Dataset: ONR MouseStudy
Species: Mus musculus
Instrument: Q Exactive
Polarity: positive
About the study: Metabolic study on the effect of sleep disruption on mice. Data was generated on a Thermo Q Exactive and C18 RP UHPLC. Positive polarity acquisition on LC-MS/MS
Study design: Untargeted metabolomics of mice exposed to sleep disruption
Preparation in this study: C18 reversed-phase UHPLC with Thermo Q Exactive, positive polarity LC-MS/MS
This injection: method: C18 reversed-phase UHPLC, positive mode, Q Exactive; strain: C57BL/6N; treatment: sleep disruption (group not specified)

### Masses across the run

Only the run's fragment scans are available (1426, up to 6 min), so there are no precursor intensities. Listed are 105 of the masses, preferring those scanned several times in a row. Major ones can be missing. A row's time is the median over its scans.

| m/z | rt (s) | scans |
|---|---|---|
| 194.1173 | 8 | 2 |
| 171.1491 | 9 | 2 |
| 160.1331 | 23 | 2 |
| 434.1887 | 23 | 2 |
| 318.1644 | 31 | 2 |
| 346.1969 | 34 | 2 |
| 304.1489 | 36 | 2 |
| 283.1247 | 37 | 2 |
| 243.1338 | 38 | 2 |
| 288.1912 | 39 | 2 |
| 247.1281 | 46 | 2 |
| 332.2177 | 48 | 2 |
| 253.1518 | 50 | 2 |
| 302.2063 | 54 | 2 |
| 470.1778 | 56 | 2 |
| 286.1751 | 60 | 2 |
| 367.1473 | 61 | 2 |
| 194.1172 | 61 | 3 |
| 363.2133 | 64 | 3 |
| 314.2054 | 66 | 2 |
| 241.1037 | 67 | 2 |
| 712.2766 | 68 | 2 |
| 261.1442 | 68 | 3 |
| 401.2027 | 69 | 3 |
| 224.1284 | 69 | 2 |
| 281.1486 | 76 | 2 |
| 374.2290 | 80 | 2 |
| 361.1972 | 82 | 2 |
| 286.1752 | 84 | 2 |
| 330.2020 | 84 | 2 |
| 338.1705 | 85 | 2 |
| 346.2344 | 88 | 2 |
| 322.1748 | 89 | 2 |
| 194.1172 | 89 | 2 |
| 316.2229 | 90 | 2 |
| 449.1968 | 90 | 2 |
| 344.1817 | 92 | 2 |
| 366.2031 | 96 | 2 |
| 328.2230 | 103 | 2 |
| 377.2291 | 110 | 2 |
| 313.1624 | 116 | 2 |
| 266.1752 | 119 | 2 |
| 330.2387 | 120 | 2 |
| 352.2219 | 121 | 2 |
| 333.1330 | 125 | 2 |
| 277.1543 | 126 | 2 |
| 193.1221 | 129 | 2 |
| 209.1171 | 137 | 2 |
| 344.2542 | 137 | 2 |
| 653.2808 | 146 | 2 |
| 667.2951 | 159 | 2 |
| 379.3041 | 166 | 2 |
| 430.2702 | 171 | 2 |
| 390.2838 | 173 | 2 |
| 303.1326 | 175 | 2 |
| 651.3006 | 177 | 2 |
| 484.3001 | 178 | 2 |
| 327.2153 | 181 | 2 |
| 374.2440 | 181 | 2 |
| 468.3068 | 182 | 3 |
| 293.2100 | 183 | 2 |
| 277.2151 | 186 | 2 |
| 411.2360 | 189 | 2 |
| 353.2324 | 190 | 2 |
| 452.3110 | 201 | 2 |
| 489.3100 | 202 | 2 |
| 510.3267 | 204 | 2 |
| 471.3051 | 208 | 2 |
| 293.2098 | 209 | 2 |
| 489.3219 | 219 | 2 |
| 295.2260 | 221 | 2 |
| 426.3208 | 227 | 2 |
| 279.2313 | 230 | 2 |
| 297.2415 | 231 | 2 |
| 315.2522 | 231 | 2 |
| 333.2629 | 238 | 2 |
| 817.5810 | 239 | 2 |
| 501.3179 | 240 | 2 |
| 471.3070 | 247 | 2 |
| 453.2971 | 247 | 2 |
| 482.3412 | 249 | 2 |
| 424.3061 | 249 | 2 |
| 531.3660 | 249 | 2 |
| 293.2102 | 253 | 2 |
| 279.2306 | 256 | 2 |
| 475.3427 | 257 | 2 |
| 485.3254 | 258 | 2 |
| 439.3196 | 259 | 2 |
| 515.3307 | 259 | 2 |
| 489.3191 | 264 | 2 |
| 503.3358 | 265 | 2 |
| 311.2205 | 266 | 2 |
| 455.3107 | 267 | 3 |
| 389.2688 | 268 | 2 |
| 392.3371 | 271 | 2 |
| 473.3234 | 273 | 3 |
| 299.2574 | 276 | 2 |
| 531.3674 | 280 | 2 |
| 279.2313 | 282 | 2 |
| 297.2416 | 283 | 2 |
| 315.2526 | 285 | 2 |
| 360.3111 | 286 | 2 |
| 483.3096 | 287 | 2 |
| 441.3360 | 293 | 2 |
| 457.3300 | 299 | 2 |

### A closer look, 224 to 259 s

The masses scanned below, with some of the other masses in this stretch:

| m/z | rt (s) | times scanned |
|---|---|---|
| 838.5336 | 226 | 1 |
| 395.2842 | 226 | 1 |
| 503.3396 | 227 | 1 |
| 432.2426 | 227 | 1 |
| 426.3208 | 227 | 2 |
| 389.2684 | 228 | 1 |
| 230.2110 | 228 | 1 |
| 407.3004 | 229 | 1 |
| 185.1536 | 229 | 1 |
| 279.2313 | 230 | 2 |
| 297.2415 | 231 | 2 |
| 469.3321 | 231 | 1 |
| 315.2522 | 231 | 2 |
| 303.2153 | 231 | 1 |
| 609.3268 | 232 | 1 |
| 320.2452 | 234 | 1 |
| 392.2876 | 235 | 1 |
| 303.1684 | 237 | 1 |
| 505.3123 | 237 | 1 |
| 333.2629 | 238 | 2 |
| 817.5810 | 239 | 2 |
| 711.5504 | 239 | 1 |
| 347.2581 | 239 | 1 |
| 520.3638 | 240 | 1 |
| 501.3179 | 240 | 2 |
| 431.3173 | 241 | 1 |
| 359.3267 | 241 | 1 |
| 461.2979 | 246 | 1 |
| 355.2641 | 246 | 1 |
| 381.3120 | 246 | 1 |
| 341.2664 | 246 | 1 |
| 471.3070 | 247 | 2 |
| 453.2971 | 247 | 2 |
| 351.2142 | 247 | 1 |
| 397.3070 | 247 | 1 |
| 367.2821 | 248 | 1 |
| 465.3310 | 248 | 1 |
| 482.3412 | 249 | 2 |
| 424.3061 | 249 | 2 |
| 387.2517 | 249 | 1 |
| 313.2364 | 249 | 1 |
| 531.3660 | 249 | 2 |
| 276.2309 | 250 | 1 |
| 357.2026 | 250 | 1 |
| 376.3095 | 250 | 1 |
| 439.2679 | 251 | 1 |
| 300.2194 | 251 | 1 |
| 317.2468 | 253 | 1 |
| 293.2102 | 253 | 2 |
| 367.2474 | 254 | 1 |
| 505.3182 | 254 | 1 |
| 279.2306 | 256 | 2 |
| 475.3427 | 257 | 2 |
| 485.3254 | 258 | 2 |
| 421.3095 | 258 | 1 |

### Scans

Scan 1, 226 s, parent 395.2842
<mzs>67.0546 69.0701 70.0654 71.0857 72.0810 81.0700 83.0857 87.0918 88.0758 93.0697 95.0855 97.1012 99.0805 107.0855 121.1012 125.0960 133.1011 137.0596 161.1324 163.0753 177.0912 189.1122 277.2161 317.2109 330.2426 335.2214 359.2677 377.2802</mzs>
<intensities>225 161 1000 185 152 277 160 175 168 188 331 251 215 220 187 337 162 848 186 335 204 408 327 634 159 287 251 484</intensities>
By mass alone: 161.1324 C12H17+, 107.0855 C8H11+, 97.1012 C7H13+, 95.0855 C7H11+, 93.0697 C7H9+, 88.0758 C4H10NO+, 87.0918 C4H11N2+, 83.0857 C6H11+, 81.0700 C6H9+, 72.0810 C4H10N+, 71.0857 C5H11+, 70.0654 C4H8N+, 69.0701 C5H9+, 67.0546 C5H7+.

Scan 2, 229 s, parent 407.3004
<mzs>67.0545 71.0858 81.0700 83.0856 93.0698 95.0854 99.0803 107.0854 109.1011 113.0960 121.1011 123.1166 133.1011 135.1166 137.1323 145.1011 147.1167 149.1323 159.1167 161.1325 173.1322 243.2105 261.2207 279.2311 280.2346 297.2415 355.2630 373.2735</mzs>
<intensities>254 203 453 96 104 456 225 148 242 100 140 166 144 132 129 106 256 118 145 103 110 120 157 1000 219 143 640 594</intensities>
C21H43O7+; most likely C21H42O7 as [M+H]+. No structure assigned. (p = 0.74).
Fragment ions:
  67.0545 = C5H7+
  71.0858 = C5H11+
  81.0700 = C6H9+
  83.0856 = C6H11+
  93.0698 = C7H9+
  95.0854 = C7H11+
  99.0803 = C6H11O+
  107.0854 = C8H11+
  109.1011 = C8H13+
  113.0960 = C7H13O+
  123.1166 = C9H15+
  135.1166 = C10H15+
  137.1323 = C10H17+
  145.1011 = C11H13+
  147.1167 = C11H15+
  149.1323 = C11H17+
  159.1167 = C12H15+
  161.1325 = C12H17+
  173.1322 = C13H17+
  243.2105 = C18H27+
  261.2207 = C18H29O+
  279.2311 = C18H31O2+
  297.2415 = C18H33O3+

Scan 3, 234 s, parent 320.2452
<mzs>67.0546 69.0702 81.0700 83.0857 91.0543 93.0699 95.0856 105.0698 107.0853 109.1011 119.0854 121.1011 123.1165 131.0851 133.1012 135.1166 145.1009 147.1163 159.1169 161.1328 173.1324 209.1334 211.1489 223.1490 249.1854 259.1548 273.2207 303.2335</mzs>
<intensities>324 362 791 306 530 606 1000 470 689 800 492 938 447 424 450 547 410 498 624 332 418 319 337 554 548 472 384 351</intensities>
C16H34NO5+; most likely C16H30O5 as [M+NH4]+. No structure assigned. A better scan would help confirm this. (p = 0.76).
Fragment ions:
  67.0546 = C5H7+
  69.0702 = C5H9+
  81.0700 = C6H9+
  83.0857 = C6H11+
  91.0543 = C7H7+
  93.0699 = C7H9+
  95.0856 = C7H11+
  105.0698 = C8H9+
  107.0853 = C8H11+
  109.1011 = C8H13+
  119.0854 = C9H11+
  123.1165 = C9H15+
  131.0851 = C10H11+
  135.1166 = C10H15+
  145.1009 = C11H13+
  147.1163 = C11H15+
  159.1169 = C12H15+
  161.1328 = C12H17+
  173.1324 = C13H17+
  249.1854 = C16H25O2+

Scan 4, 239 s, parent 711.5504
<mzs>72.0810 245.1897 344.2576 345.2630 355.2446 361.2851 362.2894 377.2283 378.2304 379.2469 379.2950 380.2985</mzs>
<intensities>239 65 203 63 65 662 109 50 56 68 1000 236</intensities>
By mass alone: 72.0810 C4H10N+. Ranked ion formulas (unconfirmed): C40H75N2O8+ 0.18.

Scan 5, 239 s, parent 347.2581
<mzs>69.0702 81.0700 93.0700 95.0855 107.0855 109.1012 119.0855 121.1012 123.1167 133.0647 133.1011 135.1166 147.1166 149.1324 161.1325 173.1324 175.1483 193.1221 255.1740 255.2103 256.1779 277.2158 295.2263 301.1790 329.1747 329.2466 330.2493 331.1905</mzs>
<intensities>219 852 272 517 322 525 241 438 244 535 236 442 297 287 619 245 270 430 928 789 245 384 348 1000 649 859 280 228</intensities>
Tentative composition C22H35O3+. (p = 0.69).
Fragment ions:
  69.0702 = C5H9+
  81.0700 = C6H9+
  93.0700 = C7H9+
  95.0855 = C7H11+
  107.0855 = C8H11+
  109.1012 = C8H13+
  119.0855 = C9H11+
  123.1167 = C9H15+
  133.0647 = C9H9O+
  135.1166 = C10H15+
  147.1166 = C11H15+
  149.1324 = C11H17+
  161.1325 = C12H17+
  173.1324 = C13H17+
  175.1483 = C13H19+
  193.1221 = C12H17O2+
  255.2103 = C19H27+ loss of C3H8O3
  277.2158 = C18H29O2+ loss of C4H6O
  295.2263 = C18H31O3+ loss of C4H4
  329.2466 = C22H33O2+ loss of H2O

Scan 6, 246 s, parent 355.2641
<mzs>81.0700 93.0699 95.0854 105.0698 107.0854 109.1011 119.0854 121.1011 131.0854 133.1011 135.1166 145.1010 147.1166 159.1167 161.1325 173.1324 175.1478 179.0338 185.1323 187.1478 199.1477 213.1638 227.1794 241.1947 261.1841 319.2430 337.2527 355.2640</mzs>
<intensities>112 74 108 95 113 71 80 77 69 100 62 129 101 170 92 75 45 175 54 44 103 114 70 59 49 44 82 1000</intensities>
Composition C24H35O2+; not identified further. May be an in-source fragment. (p = 0.94).
Fragment ions:
  81.0700 = C6H9+
  93.0699 = C7H9+
  95.0854 = C7H11+
  105.0698 = C8H9+
  107.0854 = C8H11+
  109.1011 = C8H13+
  119.0854 = C9H11+
  131.0854 = C10H11+
  135.1166 = C10H15+
  145.1010 = C11H13+
  147.1166 = C11H15+
  159.1167 = C12H15+
  161.1325 = C12H17+
  173.1324 = C13H17+
  175.1478 = C13H19+
  185.1323 = C14H17+
  187.1478 = C14H19+
  199.1477 = C15H19+
  213.1638 = C16H21+
  227.1794 = C17H23+
  241.1947 = C18H25+
  261.1841 = C17H25O2+ loss of C7H10
  319.2430 = C24H31+ loss of 2 H2O
  337.2527 = C24H33O+ loss of H2O
  355.2640 = C24H35O2+ precursor

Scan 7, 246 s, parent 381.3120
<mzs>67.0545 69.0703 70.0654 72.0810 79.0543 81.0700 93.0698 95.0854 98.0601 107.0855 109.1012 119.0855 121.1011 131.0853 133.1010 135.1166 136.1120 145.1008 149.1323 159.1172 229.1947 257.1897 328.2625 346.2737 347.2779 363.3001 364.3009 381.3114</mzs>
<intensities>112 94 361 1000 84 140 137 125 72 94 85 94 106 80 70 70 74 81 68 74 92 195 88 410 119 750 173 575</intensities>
C22H41N2O3+; most likely C22H40N2O3 as [M+H]+. No structure assigned. (p = 0.89).
Fragment ions:
  67.0545 = C5H7+
  69.0703 = C5H9+
  70.0654 = C4H8N+
  72.0810 = C4H10N+
  79.0543 = C6H7+
  81.0700 = C6H9+
  93.0698 = C7H9+
  95.0854 = C7H11+
  98.0601 = C5H8NO+
  107.0855 = C8H11+
  109.1012 = C8H13+
  119.0855 = C9H11+
  131.0853 = C10H11+
  135.1166 = C10H15+
  136.1120 = C9H14N+
  145.1008 = C11H13+
  149.1323 = C11H17+
  159.1172 = C12H15+
  328.2625 = C22H34NO+ loss of 2 H2O + NH3
  346.2737 = C22H36NO2+ loss of H2O + NH3
  363.3001 = C22H39N2O2+ loss of H2O
  381.3114 = C22H41N2O3+ precursor
Structure candidates for C22H40N2O3 [M+H]+, most likely first:
  CCCCCC(O)C=CC1CCC(=O)C1CCCCC(=O)NCCCCN (in silico): 10%
  none of these: 90%

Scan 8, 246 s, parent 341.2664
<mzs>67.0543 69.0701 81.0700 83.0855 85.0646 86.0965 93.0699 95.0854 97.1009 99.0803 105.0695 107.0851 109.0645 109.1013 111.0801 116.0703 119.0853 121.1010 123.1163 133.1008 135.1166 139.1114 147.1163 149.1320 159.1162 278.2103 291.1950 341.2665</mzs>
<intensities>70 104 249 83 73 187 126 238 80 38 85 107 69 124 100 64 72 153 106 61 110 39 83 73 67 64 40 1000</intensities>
By mass alone: 149.1320 C11H17+, 135.1166 C10H15+, 123.1163 C9H15+, 119.0853 C9H11+, 116.0703 C5H10NO2+, 109.1013 C8H13+, 107.0851 C8H11+, 105.0695 C8H9+, 97.1009 C7H13+, 95.0854 C7H11+, 93.0699 C7H9+, 86.0965 C5H12N+, 83.0855 C6H11+, 81.0700 C6H9+, 69.0701 C5H9+, 67.0543 C5H7+.

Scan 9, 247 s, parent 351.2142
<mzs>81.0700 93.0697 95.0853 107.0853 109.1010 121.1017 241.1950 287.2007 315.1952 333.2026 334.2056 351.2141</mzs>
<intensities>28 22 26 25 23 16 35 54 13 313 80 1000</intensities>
Tentative composition C20H31O5+.

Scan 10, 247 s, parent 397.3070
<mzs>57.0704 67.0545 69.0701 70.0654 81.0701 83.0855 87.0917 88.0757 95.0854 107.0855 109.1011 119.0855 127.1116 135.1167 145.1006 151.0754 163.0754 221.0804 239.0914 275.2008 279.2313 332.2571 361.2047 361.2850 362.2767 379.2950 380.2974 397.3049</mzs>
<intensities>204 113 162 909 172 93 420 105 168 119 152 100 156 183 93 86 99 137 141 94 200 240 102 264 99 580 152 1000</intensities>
Tentative composition C22H41N2O4+. (p = 0.73).
Fragment ions:
  57.0704 = C4H9+
  67.0545 = C5H7+
  69.0701 = C5H9+
  70.0654 = C4H8N+
  81.0701 = C6H9+
  83.0855 = C6H11+
  87.0917 = C4H11N2+
  88.0757 = C4H10NO+
  95.0854 = C7H11+
  107.0855 = C8H11+
  109.1011 = C8H13+
  119.0855 = C9H11+
  127.1116 = C8H15O+
  135.1167 = C10H15+
  145.1006 = C11H13+
  151.0754 = C9H11O2+
  163.0754 = C10H11O2+
  279.2313 = C18H31O2+
  332.2571 = C21H34NO2+
  361.2850 = C22H37N2O2+ loss of 2 H2O
  379.2950 = C22H39N2O3+ loss of H2O
  397.3049 = C22H41N2O4+ precursor

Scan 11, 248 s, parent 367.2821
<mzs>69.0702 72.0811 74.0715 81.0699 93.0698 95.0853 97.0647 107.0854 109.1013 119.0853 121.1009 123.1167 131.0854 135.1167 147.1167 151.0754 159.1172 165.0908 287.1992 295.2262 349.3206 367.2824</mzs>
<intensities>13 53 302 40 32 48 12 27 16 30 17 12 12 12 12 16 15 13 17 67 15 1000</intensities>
Tentative composition C22H39O4+. This spectrum alone may not be enough to confirm it. (p = 0.53).
Fragment ions:
  69.0702 = C5H9+
  81.0699 = C6H9+
  93.0698 = C7H9+
  95.0853 = C7H11+
  97.0647 = C6H9O+
  107.0854 = C8H11+
  109.1013 = C8H13+
  119.0853 = C9H11+
  123.1167 = C9H15+
  131.0854 = C10H11+
  135.1167 = C10H15+
  147.1167 = C11H15+
  151.0754 = C9H11O2+
  159.1172 = C12H15+
  165.0908 = C10H13O2+
  287.1992 = C19H27O2+
  295.2262 = C18H31O3+ loss of C4H8O
  367.2824 = C22H39O4+ precursor

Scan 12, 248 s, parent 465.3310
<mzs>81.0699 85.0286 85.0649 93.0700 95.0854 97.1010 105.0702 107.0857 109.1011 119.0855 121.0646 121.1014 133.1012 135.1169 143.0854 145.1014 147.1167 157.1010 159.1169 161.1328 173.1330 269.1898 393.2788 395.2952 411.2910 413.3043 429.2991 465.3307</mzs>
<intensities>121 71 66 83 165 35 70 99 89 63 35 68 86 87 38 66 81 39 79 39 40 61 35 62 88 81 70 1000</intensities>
Tentative composition C26H45N2O5+. Another ion of the same compound would help confirm this. (p = 0.65).
Fragment ions:
  81.0699 = C6H9+
  85.0286 = C4H5O2+
  85.0649 = C5H9O+
  93.0700 = C7H9+
  95.0854 = C7H11+
  97.1010 = C7H13+
  105.0702 = C8H9+
  107.0857 = C8H11+
  109.1011 = C8H13+
  119.0855 = C9H11+
  121.0646 = C8H9O+
  135.1169 = C10H15+
  143.0854 = C11H11+
  145.1014 = C11H13+
  147.1167 = C11H15+
  157.1010 = C12H13+
  159.1169 = C12H15+
  161.1328 = C12H17+
  173.1330 = C13H17+
  465.3307 = C26H45N2O5+ precursor

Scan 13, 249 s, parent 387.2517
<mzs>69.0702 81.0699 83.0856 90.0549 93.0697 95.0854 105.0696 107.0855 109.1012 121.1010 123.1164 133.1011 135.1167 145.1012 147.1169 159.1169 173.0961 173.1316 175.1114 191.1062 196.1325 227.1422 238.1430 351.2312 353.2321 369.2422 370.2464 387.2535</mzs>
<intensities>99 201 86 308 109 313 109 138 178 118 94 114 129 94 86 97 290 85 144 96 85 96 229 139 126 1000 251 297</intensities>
C24H35O4+; most likely C24H34O4 as [M+H]+. No structure assigned. (p = 0.83).
Fragment ions:
  69.0702 = C5H9+
  81.0699 = C6H9+
  83.0856 = C6H11+
  93.0697 = C7H9+
  95.0854 = C7H11+
  105.0696 = C8H9+
  107.0855 = C8H11+
  109.1012 = C8H13+
  123.1164 = C9H15+
  135.1167 = C10H15+
  145.1012 = C11H13+
  147.1169 = C11H15+
  159.1169 = C12H15+
  173.0961 = C12H13O+
  173.1316 = C13H17+
  175.1114 = C12H15O+
  191.1062 = C12H15O2+
  227.1422 = C16H19O+
  351.2312 = C24H31O2+ loss of 2 H2O
  369.2422 = C24H33O3+ loss of H2O
  387.2535 = C24H35O4+ precursor

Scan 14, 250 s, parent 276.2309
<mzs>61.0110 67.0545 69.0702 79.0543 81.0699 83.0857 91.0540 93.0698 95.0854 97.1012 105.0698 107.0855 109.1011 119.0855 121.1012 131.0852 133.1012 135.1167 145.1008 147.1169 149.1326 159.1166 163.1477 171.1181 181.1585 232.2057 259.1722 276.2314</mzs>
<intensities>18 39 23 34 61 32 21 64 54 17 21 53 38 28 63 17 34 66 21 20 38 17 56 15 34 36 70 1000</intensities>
By mass alone: 163.1477 C12H19+, 159.1166 C12H15+, 149.1326 C11H17+, 147.1169 C11H15+, 145.1008 C11H13+, 135.1167 C10H15+, 131.0852 C10H11+, 119.0855 C9H11+, 109.1011 C8H13+, 107.0855 C8H11+, 105.0698 C8H9+, 97.1012 C7H13+, 95.0854 C7H11+, 93.0698 C7H9+, 91.0540 C7H7+, 83.0857 C6H11+, 81.0699 C6H9+, 79.0543 C6H7+, 69.0702 C5H9+, 67.0545 C5H7+.

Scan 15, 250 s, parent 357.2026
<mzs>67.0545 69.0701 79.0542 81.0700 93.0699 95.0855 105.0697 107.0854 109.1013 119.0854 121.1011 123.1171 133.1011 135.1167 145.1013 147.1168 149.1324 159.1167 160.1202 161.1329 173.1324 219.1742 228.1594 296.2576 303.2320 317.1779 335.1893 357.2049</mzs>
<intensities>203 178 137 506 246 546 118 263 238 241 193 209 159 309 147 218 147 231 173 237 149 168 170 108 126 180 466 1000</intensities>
Precursor loses C5H7NO3 to 228.1594. By mass alone: 173.1324 C13H17+, 161.1329 C12H17+, 159.1167 C12H15+, 149.1324 C11H17+, 147.1168 C11H15+, 145.1013 C11H13+, 135.1167 C10H15+, 123.1171 C9H15+, 119.0854 C9H11+, 109.1013 C8H13+, 107.0854 C8H11+, 105.0697 C8H9+, 95.0855 C7H11+, 93.0699 C7H9+, 81.0700 C6H9+, 79.0542 C6H7+, 69.0701 C5H9+, 67.0545 C5H7+.

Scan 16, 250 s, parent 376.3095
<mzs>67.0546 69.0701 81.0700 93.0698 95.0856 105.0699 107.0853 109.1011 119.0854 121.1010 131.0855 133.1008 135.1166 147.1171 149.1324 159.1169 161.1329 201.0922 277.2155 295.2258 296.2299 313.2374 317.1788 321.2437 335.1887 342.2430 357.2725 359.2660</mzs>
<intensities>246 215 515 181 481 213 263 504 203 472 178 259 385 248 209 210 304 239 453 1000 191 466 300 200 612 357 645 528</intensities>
By mass alone: 161.1329 C12H17+, 159.1169 C12H15+, 149.1324 C11H17+, 147.1171 C11H15+, 135.1166 C10H15+, 131.0855 C10H11+, 119.0854 C9H11+, 109.1011 C8H13+, 107.0853 C8H11+, 105.0699 C8H9+, 95.0856 C7H11+, 93.0698 C7H9+, 81.0700 C6H9+, 69.0701 C5H9+, 67.0546 C5H7+.

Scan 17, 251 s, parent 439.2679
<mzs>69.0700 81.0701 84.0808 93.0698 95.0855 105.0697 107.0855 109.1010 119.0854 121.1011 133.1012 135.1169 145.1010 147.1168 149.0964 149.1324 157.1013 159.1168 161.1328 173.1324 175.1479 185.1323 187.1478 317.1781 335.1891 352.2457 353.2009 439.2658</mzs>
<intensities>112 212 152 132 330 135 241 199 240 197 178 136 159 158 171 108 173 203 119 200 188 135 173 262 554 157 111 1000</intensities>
By mass alone: 173.1324 C13H17+, 161.1328 C12H17+, 159.1168 C12H15+, 157.1013 C12H13+, 149.1324 C11H17+, 149.0964 C10H13O+, 147.1168 C11H15+, 145.1010 C11H13+, 135.1169 C10H15+, 119.0854 C9H11+, 109.1010 C8H13+, 107.0855 C8H11+, 105.0697 C8H9+, 95.0855 C7H11+, 93.0698 C7H9+, 84.0808 C5H10N+, 81.0701 C6H9+, 69.0700 C5H9+.

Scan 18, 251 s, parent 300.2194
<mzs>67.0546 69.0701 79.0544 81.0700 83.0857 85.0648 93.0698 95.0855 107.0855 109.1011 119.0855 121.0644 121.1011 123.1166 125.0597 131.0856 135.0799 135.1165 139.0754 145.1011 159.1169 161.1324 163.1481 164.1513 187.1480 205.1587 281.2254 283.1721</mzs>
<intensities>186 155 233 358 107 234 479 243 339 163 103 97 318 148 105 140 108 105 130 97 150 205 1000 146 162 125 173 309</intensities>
By mass alone: 163.1481 C12H19+, 135.1165 C10H15+, 123.1166 C9H15+, 109.1011 C8H13+, 107.0855 C8H11+, 95.0855 C7H11+, 93.0698 C7H9+, 83.0857 C6H11+, 81.0700 C6H9+, 79.0544 C6H7+, 69.0701 C5H9+, 67.0546 C5H7+.

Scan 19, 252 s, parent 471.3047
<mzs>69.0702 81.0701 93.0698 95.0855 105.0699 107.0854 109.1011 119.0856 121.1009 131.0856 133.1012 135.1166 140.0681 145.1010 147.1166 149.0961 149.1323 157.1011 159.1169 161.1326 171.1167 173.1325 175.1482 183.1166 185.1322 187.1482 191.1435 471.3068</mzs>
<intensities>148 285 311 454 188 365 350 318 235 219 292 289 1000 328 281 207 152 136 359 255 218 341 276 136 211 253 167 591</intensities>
C27H44NaO5+; most likely C27H44O5 as [M+Na]+. No structure assigned. Another ion of the same compound would help confirm this. (p = 0.72).
Fragment ions:
  69.0702 = C5H9+
  81.0701 = C6H9+
  93.0698 = C7H9+
  95.0855 = C7H11+
  105.0699 = C8H9+
  107.0854 = C8H11+
  109.1011 = C8H13+
  119.0856 = C9H11+
  131.0856 = C10H11+
  135.1166 = C10H15+
  145.1010 = C11H13+
  147.1166 = C11H15+
  149.0961 = C10H13O+
  149.1323 = C11H17+
  157.1011 = C12H13+
  159.1169 = C12H15+
  161.1326 = C12H17+
  171.1167 = C13H15+
  173.1325 = C13H17+
  175.1482 = C13H19+
  183.1166 = C14H15+
  185.1322 = C14H17+
  187.1482 = C14H19+
  191.1435 = C13H19O+
  471.3068 = C27H44NaO5+ precursor

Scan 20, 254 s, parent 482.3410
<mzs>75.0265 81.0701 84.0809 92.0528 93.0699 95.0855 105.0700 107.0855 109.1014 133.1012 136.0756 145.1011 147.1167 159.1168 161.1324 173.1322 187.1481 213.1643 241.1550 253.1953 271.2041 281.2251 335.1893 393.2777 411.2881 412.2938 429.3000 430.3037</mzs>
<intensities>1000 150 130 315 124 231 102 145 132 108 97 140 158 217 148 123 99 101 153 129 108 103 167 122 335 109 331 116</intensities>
By mass alone: 173.1322 C13H17+, 161.1324 C12H17+, 159.1168 C12H15+, 147.1167 C11H15+, 145.1011 C11H13+, 109.1014 C8H13+, 107.0855 C8H11+, 105.0700 C8H9+, 95.0855 C7H11+, 93.0699 C7H9+, 84.0809 C5H10N+, 81.0701 C6H9+.

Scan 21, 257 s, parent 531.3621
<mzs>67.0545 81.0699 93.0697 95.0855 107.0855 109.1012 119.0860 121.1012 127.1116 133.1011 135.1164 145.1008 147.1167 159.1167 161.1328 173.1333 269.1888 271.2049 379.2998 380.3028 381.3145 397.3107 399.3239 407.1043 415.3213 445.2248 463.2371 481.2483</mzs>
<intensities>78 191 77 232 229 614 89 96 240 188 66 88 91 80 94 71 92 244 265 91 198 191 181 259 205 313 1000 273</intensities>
By mass alone: 173.1333 C13H17+, 161.1328 C12H17+, 159.1167 C12H15+, 147.1167 C11H15+, 145.1008 C11H13+, 135.1164 C10H15+, 119.0860 C9H11+, 109.1012 C8H13+, 107.0855 C8H11+, 95.0855 C7H11+, 93.0697 C7H9+, 81.0699 C6H9+, 67.0545 C5H7+.

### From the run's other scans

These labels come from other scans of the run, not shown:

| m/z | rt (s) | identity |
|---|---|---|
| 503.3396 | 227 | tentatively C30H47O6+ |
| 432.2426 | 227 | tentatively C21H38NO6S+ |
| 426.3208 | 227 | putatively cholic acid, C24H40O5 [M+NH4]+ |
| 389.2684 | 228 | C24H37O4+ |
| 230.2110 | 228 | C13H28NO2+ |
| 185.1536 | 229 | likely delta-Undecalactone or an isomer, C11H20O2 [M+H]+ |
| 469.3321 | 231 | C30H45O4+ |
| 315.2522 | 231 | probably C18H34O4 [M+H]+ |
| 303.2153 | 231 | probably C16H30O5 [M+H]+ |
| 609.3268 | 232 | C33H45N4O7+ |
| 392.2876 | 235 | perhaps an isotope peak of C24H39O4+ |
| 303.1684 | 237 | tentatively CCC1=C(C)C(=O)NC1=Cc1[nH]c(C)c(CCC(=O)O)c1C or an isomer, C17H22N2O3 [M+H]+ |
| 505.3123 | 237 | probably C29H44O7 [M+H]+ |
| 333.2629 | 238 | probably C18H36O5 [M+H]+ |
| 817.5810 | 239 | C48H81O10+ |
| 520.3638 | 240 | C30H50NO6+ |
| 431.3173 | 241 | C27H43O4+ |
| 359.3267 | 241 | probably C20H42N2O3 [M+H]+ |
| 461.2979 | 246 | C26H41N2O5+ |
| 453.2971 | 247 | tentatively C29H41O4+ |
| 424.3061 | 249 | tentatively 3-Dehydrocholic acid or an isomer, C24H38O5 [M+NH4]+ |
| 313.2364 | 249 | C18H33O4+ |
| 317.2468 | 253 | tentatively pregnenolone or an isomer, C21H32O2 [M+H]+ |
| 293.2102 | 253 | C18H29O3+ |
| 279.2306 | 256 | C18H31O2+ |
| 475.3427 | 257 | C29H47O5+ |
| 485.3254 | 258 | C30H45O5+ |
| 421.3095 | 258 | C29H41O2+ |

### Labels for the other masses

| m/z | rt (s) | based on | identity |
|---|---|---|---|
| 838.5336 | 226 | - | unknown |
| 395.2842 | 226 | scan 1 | unknown |
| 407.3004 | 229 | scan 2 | probably C21H42O7 [M+H]+ |
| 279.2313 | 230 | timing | probably [M+H-2H2O]+ of the molecule that gives 315.2522 (C18H34O4) |
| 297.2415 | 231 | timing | probably [M+H-H2O]+ of the molecule that gives 315.2522 (C18H34O4) |
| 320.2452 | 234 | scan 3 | probably C16H30O5 [M+NH4]+ |
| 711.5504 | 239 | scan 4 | unknown |
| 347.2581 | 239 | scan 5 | tentatively C22H35O3+ |
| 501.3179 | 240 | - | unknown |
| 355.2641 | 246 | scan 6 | C24H35O2+ |
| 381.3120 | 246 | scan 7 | probably C22H40N2O3 [M+H]+ |
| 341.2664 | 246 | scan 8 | unknown |
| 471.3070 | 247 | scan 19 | probably C27H44O5 [M+Na]+ |
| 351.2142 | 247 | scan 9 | tentatively C20H31O5+ |
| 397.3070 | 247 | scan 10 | tentatively C22H41N2O4+ |
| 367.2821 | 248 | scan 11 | tentatively C22H39O4+ |
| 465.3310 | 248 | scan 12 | tentatively C26H45N2O5+ |
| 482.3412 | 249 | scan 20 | unknown |
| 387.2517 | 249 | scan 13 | probably C24H34O4 [M+H]+ |
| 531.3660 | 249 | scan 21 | unknown |
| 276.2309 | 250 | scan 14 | unknown |
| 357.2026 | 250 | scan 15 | unknown |
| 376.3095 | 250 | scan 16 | unknown |
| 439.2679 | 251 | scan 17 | unknown |
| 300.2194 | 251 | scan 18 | unknown |
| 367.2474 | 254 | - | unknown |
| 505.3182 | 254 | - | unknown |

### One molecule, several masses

- At 231 s, 3 masses probably come from one molecule, C18H34O4: 315.2522 [M+H]+, 297.2415 [M+H-H2O]+ and 279.2313 [M+H-2H2O]+.